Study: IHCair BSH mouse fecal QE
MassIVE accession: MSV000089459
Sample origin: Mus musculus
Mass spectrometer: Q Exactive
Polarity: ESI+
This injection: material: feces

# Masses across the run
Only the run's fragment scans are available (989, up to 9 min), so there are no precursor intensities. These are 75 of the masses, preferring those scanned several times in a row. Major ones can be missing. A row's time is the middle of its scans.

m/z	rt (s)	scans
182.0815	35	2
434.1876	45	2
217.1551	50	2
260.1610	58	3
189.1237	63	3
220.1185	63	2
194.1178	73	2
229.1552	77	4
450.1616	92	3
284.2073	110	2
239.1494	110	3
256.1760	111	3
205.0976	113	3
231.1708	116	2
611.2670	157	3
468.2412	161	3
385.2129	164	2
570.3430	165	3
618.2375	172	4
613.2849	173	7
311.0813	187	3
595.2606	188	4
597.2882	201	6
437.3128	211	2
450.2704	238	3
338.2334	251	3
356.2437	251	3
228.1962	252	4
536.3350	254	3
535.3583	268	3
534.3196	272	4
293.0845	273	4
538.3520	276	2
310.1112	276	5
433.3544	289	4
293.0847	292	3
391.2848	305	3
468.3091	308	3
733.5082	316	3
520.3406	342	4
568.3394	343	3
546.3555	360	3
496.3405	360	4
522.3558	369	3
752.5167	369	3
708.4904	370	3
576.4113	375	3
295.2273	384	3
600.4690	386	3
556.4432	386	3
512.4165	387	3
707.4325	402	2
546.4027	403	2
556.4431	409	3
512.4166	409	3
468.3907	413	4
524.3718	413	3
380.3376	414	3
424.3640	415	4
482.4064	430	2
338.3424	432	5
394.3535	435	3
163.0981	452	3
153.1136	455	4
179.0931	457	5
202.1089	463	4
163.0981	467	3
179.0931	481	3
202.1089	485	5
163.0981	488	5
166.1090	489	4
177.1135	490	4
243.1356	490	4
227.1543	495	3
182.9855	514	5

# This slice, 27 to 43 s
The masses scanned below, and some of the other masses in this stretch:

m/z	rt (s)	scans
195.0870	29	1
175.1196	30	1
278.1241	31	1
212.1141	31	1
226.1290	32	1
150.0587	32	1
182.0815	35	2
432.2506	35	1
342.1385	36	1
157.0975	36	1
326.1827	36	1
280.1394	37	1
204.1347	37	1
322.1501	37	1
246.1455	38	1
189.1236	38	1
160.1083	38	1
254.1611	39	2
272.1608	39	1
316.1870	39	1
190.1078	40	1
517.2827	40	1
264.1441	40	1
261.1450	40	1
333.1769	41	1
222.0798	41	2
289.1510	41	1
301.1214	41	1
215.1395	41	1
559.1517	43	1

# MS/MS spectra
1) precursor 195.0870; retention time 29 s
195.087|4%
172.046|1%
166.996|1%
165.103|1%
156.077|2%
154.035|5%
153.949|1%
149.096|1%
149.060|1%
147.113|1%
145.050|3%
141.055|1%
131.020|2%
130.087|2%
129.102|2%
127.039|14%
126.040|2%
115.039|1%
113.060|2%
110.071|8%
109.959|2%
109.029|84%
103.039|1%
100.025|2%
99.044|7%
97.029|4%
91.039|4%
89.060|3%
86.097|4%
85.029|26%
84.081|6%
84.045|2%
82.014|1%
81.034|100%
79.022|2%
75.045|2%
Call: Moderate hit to Quebrachitol, COC1C(O)C(O)C(O)C(O)C1O; C7H14O6 as [M+H]+. The formula is firmer than the structure.

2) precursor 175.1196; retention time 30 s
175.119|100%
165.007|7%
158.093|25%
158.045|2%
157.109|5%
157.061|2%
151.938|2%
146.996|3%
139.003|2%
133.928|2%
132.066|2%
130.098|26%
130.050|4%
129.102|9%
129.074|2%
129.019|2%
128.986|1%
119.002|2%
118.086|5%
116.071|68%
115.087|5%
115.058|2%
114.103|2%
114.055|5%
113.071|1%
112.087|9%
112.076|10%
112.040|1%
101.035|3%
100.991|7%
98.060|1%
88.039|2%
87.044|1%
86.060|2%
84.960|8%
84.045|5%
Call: Losses from the precursor: NH3 to 158.093, CH3NO to 130.098. [M+H]+ of C6H14N4O2, probably Arginine, NC(N)=NCCCC(N)C(=O)O. Class: Carboxylic acids and derivatives.
Ranked candidates for C6H14N4O2 [M+H]+: Arginine, NC(N)=NCCCC(N)C(=O)O 0.75 | other 0.25

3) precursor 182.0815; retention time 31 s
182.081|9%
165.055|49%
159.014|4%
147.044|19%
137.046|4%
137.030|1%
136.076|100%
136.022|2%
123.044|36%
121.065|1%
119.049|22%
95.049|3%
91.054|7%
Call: Tyrosine, C9H11NO3, [M+H]+, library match (level 2). SMILES NC(Cc1ccc(O)cc1)C(=O)O A positional isomer or stereoisomer could give the same spectrum. Compound class: Carboxylic acids and derivatives.

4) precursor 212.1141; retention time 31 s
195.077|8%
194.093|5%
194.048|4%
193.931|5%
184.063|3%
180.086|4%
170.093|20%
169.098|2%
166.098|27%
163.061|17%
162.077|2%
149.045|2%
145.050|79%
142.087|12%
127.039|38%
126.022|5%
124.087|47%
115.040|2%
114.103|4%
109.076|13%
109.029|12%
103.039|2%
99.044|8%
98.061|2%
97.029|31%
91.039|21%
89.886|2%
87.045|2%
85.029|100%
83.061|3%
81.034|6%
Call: Elutes with scan 1, and together they fit one molecule, C7H14O6, as [M+H]+ there and [M+NH4]+ here. The ion is then C7H18NO6+.
Ranked candidates for C7H14O6 [M+NH4]+: Methyl beta-galactoside, COC1OC(CO)C(O)C(O)C1O 0.49 | 1-(5-hydroxy-4-methoxy-1,3-dioxan-2-yl)ethane-1,2-diol, COC1OC(C(O)CO)OCC1O 0.11 | other 0.40

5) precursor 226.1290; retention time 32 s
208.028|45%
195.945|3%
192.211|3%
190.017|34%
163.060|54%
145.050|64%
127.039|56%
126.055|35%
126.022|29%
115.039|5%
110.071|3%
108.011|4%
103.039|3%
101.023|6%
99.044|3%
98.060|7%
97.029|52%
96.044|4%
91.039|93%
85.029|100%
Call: Best ion formula, uncertain: C8H20NO6+.

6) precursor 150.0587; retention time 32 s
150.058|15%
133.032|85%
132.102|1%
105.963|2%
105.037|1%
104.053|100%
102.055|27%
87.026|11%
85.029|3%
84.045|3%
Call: [M+H]+ of C5H11NO2S: Methionine, CSCCC(N)C(=O)O. Class: Carboxylic acids and derivatives.
Ranked candidates for C5H11NO2S [M+H]+: Methionine, CSCCC(N)C(=O)O 0.91 | other 0.09

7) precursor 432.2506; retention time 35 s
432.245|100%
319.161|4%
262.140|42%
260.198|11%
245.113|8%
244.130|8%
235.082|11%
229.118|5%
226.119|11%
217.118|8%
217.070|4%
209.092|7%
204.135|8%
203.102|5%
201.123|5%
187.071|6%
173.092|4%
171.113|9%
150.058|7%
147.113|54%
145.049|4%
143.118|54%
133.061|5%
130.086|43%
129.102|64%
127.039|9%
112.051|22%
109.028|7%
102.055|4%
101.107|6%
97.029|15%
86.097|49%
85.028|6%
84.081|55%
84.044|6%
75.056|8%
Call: By mass alone: 147.113 C6H15N2O2+, 143.118 C7H15N2O+, 129.102 C6H13N2O+, 86.097 C5H12N+, 84.081 C5H10N+. Commonly read as 86.097 (leucine or isoleucine immonium), 84.081 (lysine or pipecolate immonium), though other structures fit. Formula candidates: C23H34N3O5+, score 0.27.

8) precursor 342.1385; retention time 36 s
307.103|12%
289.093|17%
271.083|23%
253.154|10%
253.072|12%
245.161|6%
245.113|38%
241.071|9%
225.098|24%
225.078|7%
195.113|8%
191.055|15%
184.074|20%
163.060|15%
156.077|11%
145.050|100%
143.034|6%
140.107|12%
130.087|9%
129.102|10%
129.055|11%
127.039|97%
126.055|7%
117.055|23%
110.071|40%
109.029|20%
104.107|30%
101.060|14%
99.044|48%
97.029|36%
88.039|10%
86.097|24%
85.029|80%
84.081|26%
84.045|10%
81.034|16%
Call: Ion formula C12H24NO10+; adduct and structure open.

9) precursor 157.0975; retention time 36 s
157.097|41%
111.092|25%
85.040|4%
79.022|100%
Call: Losses from the precursor: CH2O2 to 111.092. C7H13N2O2+; most likely C7H12N2O2 as [M+H]+. No structure assigned. Some main peaks are unassigned, so the spectrum may be mixed.

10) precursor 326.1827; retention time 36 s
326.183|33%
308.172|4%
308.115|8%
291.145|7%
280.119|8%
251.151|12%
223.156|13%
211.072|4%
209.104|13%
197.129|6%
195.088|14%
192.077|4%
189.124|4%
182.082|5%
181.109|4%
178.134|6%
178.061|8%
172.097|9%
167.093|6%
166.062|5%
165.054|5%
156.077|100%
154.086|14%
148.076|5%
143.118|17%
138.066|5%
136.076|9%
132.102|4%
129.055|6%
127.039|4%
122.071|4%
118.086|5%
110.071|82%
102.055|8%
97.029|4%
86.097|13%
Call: Losses from the precursor: C2H5NO2 to 251.151. C14H24N5O4+; most likely C14H23N5O4 as [M+H]+. No structure assigned. Class: Polypeptides. This scan alone may not settle the call.

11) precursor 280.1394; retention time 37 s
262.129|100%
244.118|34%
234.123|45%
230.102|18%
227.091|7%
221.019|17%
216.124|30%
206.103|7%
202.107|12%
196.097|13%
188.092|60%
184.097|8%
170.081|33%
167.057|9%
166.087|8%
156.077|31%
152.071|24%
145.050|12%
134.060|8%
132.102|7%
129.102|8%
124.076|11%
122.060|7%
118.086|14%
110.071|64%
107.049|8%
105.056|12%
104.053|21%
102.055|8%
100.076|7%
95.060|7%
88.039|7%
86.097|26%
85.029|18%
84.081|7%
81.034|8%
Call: Losses from the precursor: H2O to 262.129, 2 H2O to 244.118, CH2O2 + H2O to 216.124, C6H10O5 to 118.086. By mass alone: 156.077 C6H10N3O2+, 118.086 C5H12NO2+, 110.071 C5H8N3+, 86.097 C5H12N+, 85.029 C4H5O2+. Commonly read as 110.071 (histidine immonium), 86.097 (leucine or isoleucine immonium), though other structures fit.

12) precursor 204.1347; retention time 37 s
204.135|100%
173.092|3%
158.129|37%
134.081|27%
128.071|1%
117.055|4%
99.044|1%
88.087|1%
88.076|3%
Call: C8H18N3O3+; most likely C8H17N3O3 as [M+H]+. No structure assigned.
Ranked candidates for C8H17N3O3 [M+H]+: CN=C(NC)NCCCC(O)C(=O)O (in silico) 0.22 | other 0.78

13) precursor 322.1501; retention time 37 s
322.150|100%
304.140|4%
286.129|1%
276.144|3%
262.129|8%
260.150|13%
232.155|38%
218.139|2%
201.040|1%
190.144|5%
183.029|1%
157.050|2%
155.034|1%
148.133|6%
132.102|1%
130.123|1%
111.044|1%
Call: Peaks explained: 262.129 C11H20NO6+, 260.150 C12H22NO5+, 232.155 C11H22NO4+, 148.133 C7H18NO2+. Best ion formula, uncertain: C13H24NO8+.
Ranked candidates for C13H23NO8 [M+H]+: CN(C)CCCOCCOC(=O)CC(O)(CC(=O)O)C(=O)O (in silico) 0.14 | other 0.86

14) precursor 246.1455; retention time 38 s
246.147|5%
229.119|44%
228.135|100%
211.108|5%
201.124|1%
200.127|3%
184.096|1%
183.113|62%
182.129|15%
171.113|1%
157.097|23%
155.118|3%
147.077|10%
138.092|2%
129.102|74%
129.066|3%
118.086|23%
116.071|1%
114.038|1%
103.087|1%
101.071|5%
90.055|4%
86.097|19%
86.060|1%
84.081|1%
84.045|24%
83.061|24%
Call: C10H20N3O4+; most likely C10H19N3O4 as [M+H]+. No structure assigned. Class: Carboxylic acids and derivatives.

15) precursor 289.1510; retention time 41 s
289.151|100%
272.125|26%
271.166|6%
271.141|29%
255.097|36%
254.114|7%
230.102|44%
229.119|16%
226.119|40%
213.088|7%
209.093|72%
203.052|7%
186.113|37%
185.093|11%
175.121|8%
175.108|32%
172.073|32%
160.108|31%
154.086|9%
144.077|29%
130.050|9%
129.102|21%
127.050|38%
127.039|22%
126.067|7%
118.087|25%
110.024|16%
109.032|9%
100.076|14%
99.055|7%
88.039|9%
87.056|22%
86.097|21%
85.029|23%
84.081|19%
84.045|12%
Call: Losses from the precursor: NH3 to 272.125, H2O to 271.141, H2O + NH3 to 254.114, C5H7NO3 to 160.108. Assigned product ions: 230.102 C10H16NO5+, 209.093 C10H13N2O3+. Tentatively Asn-Gly-Val, CC(C)C(NC(=O)CNC(=O)C(N)CC(N)=O)C(=O)O or a related isomer (C11H20N4O5, [M+H]+).

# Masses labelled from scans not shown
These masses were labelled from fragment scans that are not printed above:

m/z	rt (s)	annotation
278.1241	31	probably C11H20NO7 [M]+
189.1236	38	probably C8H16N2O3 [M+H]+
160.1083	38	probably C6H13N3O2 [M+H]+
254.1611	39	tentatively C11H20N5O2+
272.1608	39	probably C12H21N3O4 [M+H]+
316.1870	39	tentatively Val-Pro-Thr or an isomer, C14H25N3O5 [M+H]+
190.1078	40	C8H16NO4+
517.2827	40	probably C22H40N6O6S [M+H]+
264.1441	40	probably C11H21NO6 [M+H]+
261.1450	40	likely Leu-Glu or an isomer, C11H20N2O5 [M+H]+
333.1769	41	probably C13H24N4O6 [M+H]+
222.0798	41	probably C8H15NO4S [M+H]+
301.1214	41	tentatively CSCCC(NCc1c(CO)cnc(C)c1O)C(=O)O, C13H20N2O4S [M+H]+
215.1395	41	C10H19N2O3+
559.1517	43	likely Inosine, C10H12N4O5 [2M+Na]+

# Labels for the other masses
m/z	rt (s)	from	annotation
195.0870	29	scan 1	tentatively Quebrachitol or an isomer, C7H14O6 [M+H]+
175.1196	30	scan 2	likely Arginine, C6H14N4O2 [M+H]+
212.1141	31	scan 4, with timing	probably [M+NH4]+ of the molecule that gives 195.0870 (tentatively Quebrachitol or an isomer)
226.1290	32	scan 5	tentatively C8H20NO6+
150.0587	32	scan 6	Methionine, C5H11NO2S [M+H]+
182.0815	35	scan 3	putatively Tyrosine, C9H11NO3 [M+H]+
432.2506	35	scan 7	unknown
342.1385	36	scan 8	C12H24NO10+
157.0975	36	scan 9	probably C7H12N2O2 [M+H]+ (the spectrum may be mixed)
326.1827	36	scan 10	probably C14H23N5O4 [M+H]+
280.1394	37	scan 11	unknown
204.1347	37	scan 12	probably C8H17N3O3 [M+H]+
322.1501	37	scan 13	tentatively C13H24NO8+
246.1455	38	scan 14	probably C10H19N3O4 [M+H]+
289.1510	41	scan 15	tentatively Asn-Gly-Val or an isomer, C11H20N4O5 [M+H]+

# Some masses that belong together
- At 29 s, 2 masses probably come from one molecule, tentatively Quebrachitol or an isomer (C7H14O6): 195.0870 [M+H]+ and 212.1141 [M+NH4]+.